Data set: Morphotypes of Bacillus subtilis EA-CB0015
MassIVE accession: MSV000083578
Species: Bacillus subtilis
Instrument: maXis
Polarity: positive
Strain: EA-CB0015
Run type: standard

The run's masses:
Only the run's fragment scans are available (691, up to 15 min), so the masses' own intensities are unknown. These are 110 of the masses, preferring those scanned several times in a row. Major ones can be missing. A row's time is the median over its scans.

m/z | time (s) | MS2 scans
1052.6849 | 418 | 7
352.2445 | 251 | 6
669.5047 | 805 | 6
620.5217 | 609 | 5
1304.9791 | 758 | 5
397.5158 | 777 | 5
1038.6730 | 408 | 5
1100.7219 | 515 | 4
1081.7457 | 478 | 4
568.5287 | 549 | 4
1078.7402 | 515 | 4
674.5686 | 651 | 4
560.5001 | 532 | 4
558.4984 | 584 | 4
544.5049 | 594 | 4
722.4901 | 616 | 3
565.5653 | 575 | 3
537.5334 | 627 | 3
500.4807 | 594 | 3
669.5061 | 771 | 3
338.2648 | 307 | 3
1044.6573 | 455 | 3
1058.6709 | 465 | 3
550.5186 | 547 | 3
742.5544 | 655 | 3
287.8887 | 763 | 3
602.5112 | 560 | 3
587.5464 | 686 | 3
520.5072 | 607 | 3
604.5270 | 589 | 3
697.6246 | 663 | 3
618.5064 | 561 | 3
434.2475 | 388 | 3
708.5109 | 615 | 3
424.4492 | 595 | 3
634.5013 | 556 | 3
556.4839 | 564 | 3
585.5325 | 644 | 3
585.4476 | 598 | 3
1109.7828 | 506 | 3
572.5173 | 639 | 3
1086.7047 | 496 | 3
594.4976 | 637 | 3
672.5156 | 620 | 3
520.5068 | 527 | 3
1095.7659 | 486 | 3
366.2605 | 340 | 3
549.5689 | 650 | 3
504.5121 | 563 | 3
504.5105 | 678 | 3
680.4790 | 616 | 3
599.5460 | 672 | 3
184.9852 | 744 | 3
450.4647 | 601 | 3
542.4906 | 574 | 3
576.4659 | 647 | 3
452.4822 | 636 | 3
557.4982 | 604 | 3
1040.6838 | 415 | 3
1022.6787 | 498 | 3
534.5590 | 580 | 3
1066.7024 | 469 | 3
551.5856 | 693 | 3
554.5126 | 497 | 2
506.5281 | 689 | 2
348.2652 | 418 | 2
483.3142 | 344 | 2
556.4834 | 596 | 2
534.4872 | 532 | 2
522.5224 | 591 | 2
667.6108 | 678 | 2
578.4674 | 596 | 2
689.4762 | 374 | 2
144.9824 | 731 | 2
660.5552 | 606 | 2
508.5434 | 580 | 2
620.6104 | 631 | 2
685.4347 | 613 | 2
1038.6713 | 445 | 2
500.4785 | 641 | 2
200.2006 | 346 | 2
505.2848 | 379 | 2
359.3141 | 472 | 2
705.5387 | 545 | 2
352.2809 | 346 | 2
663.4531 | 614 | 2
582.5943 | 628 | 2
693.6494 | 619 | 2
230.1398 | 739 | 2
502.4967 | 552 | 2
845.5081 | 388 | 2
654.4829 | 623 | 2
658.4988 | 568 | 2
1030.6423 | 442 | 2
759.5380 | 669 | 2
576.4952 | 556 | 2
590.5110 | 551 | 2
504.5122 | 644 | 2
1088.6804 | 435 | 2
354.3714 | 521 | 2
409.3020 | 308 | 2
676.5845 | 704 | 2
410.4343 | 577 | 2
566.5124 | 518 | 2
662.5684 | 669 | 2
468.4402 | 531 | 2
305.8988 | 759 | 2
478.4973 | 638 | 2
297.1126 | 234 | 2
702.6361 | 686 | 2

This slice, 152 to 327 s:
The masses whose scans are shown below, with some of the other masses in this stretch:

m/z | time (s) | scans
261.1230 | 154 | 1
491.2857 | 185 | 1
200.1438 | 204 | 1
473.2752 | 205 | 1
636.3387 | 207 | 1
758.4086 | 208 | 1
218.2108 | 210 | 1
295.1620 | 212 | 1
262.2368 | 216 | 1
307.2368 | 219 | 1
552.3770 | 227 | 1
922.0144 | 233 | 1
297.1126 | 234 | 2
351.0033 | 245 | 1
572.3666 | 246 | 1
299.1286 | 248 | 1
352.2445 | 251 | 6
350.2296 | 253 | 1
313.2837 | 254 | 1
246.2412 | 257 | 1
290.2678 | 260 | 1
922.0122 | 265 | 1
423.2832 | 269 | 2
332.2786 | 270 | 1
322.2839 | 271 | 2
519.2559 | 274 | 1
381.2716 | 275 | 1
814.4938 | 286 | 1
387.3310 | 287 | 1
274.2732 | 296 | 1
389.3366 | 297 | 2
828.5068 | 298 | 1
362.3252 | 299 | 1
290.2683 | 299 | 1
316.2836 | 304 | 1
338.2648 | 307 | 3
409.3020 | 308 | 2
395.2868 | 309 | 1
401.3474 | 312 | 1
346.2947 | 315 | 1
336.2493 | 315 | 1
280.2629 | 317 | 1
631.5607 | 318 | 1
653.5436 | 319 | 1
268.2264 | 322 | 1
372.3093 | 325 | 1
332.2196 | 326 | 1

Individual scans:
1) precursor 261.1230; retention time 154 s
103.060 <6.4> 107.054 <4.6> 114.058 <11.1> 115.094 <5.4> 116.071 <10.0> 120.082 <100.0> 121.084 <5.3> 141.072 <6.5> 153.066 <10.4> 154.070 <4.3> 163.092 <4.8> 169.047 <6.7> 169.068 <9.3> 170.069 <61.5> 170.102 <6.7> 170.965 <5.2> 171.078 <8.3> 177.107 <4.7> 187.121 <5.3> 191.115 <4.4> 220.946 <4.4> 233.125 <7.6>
Likely formula C14H16N2O3 ([M+H]+, ion C14H17N2O3+). Confidence 0.91.
Annotated peaks: 116.071 C5H10NO2+; 120.082 C8H10N+; 153.066 C7H9N2O2+; 171.078 C7H11N2O3+ loss of C7H6
Candidates for C14H16N2O3 [M+H]+, with the chance of each: cyclo(Phe-4-Hyp), O=C1C(Cc2ccccc2)N=C(O)C2CC(O)CN12 0.43; cyclo(-L-Phe-D-6-Hyp), O=C1C(Cc2ccccc2)N=C(O)C2(O)CCCN12 0.05; none of these 0.52

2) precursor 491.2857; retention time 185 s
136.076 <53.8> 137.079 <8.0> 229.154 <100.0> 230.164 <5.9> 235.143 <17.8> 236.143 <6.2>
Likely formula C25H38N4O6 ([M+H]+, ion C25H39N4O6+). Confidence 0.96. Class: Carboxylic acids and derivatives.
Annotated peaks: 136.076 C8H10NO+; 229.154 C11H21N2O3+; 235.143 C13H19N2O2+; 236.143 C17H18N+
Candidates for C25H38N4O6 [M+H]+, with the chance of each: tyrosyl-l-valyl-l-prolyl-l-leucine, CC(C)CC(NC(=O)C1CCCN1C(=O)C(NC(=O)C(N)Cc1ccc(O)cc1)C(C)C)C(=O)O 0.46; CCC(C)C(NC(=O)C1CCCN1C(=O)C(NC(=O)C(N)Cc1ccc(O)cc1)C(C)C)C(=O)O (in silico) 0.09; none of these 0.45

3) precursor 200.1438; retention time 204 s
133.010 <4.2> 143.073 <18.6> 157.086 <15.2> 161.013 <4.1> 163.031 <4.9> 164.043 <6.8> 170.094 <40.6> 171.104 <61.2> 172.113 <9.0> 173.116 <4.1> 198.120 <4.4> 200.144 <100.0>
Ion formula probably C14H18N+. This spectrum alone may not be enough to confirm it. Confidence 0.68.
Annotated peaks: 172.113 C12H14N+ loss of C2H4; 200.144 C14H18N+ precursor

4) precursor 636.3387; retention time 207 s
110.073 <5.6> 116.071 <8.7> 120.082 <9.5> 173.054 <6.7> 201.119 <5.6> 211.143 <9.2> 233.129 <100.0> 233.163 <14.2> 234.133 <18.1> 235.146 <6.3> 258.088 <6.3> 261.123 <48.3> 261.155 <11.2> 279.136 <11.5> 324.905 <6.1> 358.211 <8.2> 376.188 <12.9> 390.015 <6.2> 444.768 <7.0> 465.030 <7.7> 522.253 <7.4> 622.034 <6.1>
Likely formula C34H45N5O7 ([M+H]+, ion C34H46N5O7+). Confidence 0.93.
Annotated peaks: 110.073 C5H8N3+; 116.071 C5H10NO2+; 120.082 C8H10N+; 233.129 C13H17N2O2+; 235.146 C13H19N2O2+; 258.088 C13H12N3O3+; 261.123 C14H17N2O3+; 261.155 C10H21N4O4+; 279.136 C14H19N2O4+; 376.188 C19H26N3O5+
Candidates for C34H45N5O7 [M+H]+, with the chance of each: CCC(C)C(NC(=O)C(N)Cc1ccccc1)C(=O)N1CCCC1C(=O)NC(Cc1ccc(O)cc1)C(=O)N1CCCC1C(=O)O (in silico) 0.07; CC(C)CC(NC(=O)C(N)Cc1ccccc1)C(=O)N1CCCC1C(=O)NC(Cc1ccc(O)cc1)C(=O)N1CCCC1C(=O)O (in silico) 0.05; none of these 0.88

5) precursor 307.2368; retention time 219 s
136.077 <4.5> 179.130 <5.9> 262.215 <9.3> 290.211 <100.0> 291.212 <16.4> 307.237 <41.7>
The ion is C18H31N2O2+. Confidence 1.00.
Annotated peaks: 136.077 C8H10NO+; 262.215 C17H28NO+ loss of CH3NO; 290.211 C18H28NO2+ loss of NH3; 307.237 C18H31N2O2+ precursor

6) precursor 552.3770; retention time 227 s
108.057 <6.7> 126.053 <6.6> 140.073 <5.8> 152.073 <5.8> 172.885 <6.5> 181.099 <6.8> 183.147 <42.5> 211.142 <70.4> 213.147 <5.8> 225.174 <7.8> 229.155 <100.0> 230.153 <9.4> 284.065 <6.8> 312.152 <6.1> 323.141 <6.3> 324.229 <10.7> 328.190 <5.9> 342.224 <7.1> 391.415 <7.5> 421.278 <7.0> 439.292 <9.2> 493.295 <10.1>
Ion formula probably C28H50N5O6+. Confidence 0.57.
Annotated peaks: 181.099 C9H13N2O2+; 211.142 C6H19N4O4+; 229.155 C11H21N2O3+; 324.229 C17H30N3O3+; 328.190 C15H26N3O5+; 421.278 C22H37N4O4+; 439.292 C22H39N4O5+
Candidates for C28H49N5O6 [M+H]+, with the chance of each: CCC(C)C(N)C(=O)N1CCCC1C(=O)NC(C(=O)N1CCCC1C(=O)NC(C(=O)O)C(C)CC)C(C)CC (in silico) 0.14; none of these 0.86

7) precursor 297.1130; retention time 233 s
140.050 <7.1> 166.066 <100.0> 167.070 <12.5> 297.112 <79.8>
No annotation.

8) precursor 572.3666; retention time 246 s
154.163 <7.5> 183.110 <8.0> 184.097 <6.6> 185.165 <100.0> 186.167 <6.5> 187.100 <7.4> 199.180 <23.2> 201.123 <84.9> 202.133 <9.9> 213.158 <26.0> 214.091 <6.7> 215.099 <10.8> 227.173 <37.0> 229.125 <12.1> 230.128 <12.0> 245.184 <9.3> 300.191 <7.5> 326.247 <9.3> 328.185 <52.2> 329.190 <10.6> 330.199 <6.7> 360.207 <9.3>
Ion formula probably C27H50N5O8+. Confidence 0.57.
Annotated peaks: 183.110 C4H15N4O4+; 184.097 C9H14NO3+; 185.165 C10H21N2O+; 201.123 C9H17N2O3+; 202.133 C12H16N3+; 215.099 C4H15N4O6+; 326.247 C17H32N3O3+; 330.199 C10H28N5O7+; 360.207 C11H30N5O8+
Candidates for C27H49N5O8 [M+H]+, with the chance of each: CCC(C)C(N)C(=O)NC(C(=O)NC(CC(=O)O)C(=O)NC(C(=O)NC(C(=O)O)C(C)CC)C(C)CC)C(C)C 0.12; CCC(C)C(NC(=O)C(CC(C)C)NC(=O)C(NC(=O)C(N)CCC(=O)O)C(C)C)C(=O)NC(C(=O)O)C(C)C 0.06; CC(C)CC(N)C(=O)NC(C(=O)NC(CC(=O)O)C(=O)NC(CC(C)C)C(=O)NC(CC(C)C)C(=O)O)C(C)C 0.04; CCC(C)C(NC(=O)C(NC(=O)C(CC(=O)O)NC(=O)C(NC(=O)C(N)CC(C)C)C(C)C)C(C)CC)C(=O)O (in silico) 0.04; none of these 0.74

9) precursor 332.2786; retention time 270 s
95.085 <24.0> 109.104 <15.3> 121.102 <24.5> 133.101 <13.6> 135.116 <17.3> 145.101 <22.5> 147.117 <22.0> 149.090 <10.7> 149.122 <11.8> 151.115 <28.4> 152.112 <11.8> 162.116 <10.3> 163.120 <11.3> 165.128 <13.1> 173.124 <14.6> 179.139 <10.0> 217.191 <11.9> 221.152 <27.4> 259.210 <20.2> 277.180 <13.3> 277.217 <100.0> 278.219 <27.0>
Ranked ion formulas (unconfirmed): C18H38NO4+, score 0.23. Fragments with one fitting formula: 121.102 C9H13+.

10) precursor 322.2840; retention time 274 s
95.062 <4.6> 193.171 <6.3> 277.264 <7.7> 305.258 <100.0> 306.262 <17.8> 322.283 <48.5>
Likely formula C19H35N3O ([M+H]+, ion C19H36N3O+). Confidence 0.82.
Annotated peaks: 95.062 C5H7N2+; 193.171 C12H21N2+; 277.264 C18H33N2+ loss of CH3NO; 305.258 C19H33N2O+ loss of NH3; 322.283 C19H36N3O+ precursor

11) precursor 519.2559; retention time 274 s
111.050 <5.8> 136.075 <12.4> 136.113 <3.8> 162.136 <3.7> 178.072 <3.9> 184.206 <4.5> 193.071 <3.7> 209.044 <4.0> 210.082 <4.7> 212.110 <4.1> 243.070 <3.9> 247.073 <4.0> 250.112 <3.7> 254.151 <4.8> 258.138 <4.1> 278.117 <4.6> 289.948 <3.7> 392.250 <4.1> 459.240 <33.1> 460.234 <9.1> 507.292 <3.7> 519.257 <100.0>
Losses from the precursor: C2H4O2 to 459.240. Fragments with one fitting formula: 136.113 C9H14N+.

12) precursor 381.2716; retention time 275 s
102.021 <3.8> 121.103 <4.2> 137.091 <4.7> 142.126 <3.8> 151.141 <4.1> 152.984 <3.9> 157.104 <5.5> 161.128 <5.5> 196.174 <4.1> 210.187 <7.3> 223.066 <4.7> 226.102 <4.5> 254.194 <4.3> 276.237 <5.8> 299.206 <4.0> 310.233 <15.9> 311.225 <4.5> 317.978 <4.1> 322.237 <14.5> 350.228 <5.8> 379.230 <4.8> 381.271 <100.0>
Fragments with one fitting formula: 121.103 C9H13+.

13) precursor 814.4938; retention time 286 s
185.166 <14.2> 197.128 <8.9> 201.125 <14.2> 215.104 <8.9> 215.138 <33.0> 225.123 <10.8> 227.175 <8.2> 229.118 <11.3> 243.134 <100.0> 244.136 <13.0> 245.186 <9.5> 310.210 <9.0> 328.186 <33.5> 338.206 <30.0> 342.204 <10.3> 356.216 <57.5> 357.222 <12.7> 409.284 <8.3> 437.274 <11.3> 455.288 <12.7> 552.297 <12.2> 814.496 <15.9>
Ion formula probably C38H68N7O12+. Confidence 0.70.
Annotated peaks: 185.166 C10H21N2O+; 197.128 C10H17N2O2+; 201.125 C9H17N2O3+; 243.134 C11H19N2O4+; 245.186 C12H25N2O3+; 310.210 C11H28N5O5+; 814.496 C38H68N7O12+ precursor
Candidates for C38H67N7O12 [M+H]+, with the chance of each: CC(C)CC(NC(=O)C(CC(C)C)NC(=O)C(CC(=O)O)NC(=O)C(NC(=O)C(CC(C)C)NC(=O)C(CC(C)C)NC(=O)C(N)CCC(=O)O)C(C)C)C(=O)O 0.29; CC(C)CC(NC(=O)C(CC(=O)O)NC(=O)C(CC(C)C)NC(=O)C(NC(=O)C(CC(C)C)NC(=O)C(CC(C)C)NC(=O)C(N)CCC(=O)O)C(C)C)C(=O)O 0.15; CCC(C)C(NC(=O)C(CC(=O)O)NC(=O)C(N)CC(C)C)C(=O)NC(CC(C)C)C(=O)NC(CC(C)C)C(=O)NC(CCC(=O)O)C(=O)NC(C(=O)O)C(C)C 0.11; CC(C)CC(N)C(=O)NC(CC(C)C)C(=O)NC(CC(=O)O)C(=O)NC(C(=O)NC(CC(C)C)C(=O)NC(CC(C)C)C(=O)NC(CCC(=O)O)C(=O)O)C(C)C 0.09; none of these 0.36

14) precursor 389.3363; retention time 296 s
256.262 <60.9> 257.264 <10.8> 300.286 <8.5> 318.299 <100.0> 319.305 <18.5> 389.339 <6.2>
Ranked ion formulas (unconfirmed): C21H45N2O4+, score 0.14.

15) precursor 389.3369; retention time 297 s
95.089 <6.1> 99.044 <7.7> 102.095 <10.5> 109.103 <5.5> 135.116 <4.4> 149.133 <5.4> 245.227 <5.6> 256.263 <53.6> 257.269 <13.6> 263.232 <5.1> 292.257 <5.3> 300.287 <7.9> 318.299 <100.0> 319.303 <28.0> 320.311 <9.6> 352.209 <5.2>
Fragments with one fitting formula: 149.133 C11H17+, 109.103 C8H13+.

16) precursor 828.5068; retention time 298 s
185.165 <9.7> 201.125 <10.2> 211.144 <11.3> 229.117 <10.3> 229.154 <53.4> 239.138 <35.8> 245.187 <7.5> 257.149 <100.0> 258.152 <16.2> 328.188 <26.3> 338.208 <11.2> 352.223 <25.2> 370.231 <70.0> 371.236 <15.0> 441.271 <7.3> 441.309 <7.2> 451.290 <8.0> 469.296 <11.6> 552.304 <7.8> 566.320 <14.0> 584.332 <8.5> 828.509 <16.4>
Ion formula probably C39H70N7O12+. Confidence 0.59.
Annotated peaks: 185.165 C10H21N2O+; 201.125 C9H17N2O3+; 211.144 C11H19N2O2+; 245.187 C12H25N2O3+; 257.149 C12H21N2O4+; 584.332 C27H46N5O9+; 828.509 C39H70N7O12+ precursor
Candidates for C39H69N7O12 [M+H]+, with the chance of each: CCC(C)C(NC(=O)C(CC(C)C)NC(=O)C(CC(=O)O)NC(=O)C(NC(=O)C(CC(C)C)NC(=O)C(CC(C)C)NC(=O)C(CCC(=O)O)NC)C(C)C)C(=O)O 0.15; CCC(C)C(NC(=O)C(CC(C)C)NC(=O)C(CC(=O)O)NC(=O)C(NC(=O)C(CC(C)C)NC(=O)C(CC(C)C)NC(=O)C(N)CCC(=O)O)C(C)CC)C(=O)O 0.04; none of these 0.81

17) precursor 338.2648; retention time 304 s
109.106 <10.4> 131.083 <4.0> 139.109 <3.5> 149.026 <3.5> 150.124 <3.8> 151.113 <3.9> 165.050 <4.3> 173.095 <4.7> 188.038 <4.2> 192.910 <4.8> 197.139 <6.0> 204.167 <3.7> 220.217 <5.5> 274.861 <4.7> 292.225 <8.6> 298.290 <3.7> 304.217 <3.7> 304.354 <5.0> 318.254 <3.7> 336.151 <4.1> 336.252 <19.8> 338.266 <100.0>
Ion formula probably C18H37NNaO3+. Another ion of the same compound would help confirm this.

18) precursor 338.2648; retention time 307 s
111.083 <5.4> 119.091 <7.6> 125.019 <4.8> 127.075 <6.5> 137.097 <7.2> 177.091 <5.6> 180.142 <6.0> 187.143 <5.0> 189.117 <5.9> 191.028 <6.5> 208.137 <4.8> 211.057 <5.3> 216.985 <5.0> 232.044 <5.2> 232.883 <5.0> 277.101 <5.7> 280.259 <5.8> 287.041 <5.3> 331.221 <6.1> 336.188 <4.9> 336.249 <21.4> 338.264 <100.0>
Ion formula probably C18H37NNaO3+. Another ion of the same compound would help confirm this.

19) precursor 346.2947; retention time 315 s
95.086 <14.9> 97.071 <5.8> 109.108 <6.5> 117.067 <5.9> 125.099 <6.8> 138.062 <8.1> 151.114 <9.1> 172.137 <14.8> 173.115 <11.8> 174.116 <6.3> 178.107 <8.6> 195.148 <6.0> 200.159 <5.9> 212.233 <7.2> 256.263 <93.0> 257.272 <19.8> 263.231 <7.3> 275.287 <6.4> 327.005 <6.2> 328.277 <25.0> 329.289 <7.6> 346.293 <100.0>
Ion formula probably C19H40NO4+. Confidence 0.68.
Annotated peaks: 95.086 C7H11+; 178.107 C7H16NO4+; 256.263 C16H34NO+ loss of C3H6O3; 346.293 C19H40NO4+ precursor

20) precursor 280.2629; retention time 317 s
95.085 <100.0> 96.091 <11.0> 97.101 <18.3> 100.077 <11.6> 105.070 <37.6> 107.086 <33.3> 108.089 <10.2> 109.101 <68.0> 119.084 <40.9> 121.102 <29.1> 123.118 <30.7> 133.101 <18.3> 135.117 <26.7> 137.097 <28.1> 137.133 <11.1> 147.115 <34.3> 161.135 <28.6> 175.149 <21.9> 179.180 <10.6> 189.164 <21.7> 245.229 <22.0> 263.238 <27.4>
The ion is C18H34NO+. Confidence 1.00.
Annotated peaks: 95.085 C7H11+; 97.101 C7H13+; 100.077 C5H10NO+; 105.070 C8H9+; 107.086 C8H11+; 109.101 C8H13+; 121.102 C9H13+; 123.118 C9H15+; 133.101 C10H13+; 135.117 C10H15+; 137.097 C9H13O+; 137.133 C10H17+; 179.180 C13H23+; 245.229 C18H29+ loss of H2O + NH3; 263.238 C18H31O+ loss of NH3

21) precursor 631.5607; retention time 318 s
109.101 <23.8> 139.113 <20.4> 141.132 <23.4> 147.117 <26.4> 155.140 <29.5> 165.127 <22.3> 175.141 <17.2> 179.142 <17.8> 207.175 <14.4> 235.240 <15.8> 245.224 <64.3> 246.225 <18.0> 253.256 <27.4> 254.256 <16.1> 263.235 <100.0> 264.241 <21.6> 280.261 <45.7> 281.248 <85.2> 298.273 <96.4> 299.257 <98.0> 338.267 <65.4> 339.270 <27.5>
Ranked ion formulas (unconfirmed): C36H75N2O6+, score 0.15. Fragments with one fitting formula: 147.117 C11H15+.

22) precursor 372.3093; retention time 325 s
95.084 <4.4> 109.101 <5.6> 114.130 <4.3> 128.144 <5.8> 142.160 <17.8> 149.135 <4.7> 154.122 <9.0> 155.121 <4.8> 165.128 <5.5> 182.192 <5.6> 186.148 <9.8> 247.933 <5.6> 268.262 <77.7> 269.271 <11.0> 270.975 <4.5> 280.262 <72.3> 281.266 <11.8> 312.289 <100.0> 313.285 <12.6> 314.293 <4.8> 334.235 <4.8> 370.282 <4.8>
Ion formula probably C21H42NO4+. Confidence 0.87.
Annotated peaks: 109.101 C8H13+; 128.144 C8H18N+; 142.160 C9H20N+; 154.122 C9H16NO+; 165.128 C11H17O+; 182.192 C12H24N+; 186.148 C10H20NO2+; 280.262 C18H34NO+ loss of C3H8O3; 312.289 C19H38NO2+ loss of C2H4O2

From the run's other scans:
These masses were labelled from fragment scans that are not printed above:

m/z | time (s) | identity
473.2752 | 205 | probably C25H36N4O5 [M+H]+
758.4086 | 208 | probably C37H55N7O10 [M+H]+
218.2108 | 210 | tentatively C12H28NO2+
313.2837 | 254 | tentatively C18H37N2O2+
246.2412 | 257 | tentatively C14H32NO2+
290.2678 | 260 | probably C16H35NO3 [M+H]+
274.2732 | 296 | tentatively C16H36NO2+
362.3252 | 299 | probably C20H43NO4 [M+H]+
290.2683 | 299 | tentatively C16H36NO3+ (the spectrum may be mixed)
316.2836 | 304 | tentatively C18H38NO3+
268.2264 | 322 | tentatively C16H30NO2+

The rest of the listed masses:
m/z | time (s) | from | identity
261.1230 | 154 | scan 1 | probably C14H16N2O3 [M+H]+
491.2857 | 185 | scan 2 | probably C25H38N4O6 [M+H]+
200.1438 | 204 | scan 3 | tentatively C14H18N+
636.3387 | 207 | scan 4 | probably C34H45N5O7 [M+H]+
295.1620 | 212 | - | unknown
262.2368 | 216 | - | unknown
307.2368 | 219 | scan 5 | C18H31N2O2+
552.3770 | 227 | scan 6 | tentatively C28H50N5O6+
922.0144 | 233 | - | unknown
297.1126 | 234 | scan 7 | unknown
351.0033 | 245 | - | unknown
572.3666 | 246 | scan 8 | tentatively C27H50N5O8+
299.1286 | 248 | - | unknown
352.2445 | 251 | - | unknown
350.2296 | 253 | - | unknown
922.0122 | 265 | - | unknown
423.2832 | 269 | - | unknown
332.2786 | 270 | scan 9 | unknown
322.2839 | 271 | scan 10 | probably C19H35N3O [M+H]+
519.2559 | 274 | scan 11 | unknown
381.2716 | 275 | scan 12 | unknown
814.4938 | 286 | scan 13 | tentatively C38H68N7O12+
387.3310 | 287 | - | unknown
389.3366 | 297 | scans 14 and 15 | unknown
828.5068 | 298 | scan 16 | tentatively C39H70N7O12+
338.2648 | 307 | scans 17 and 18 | tentatively C18H37NNaO3+
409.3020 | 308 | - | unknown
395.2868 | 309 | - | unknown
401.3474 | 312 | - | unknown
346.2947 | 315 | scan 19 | tentatively C19H40NO4+
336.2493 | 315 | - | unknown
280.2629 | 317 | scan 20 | C18H34NO+
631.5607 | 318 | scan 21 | unknown
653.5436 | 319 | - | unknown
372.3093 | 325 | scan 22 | tentatively C21H42NO4+
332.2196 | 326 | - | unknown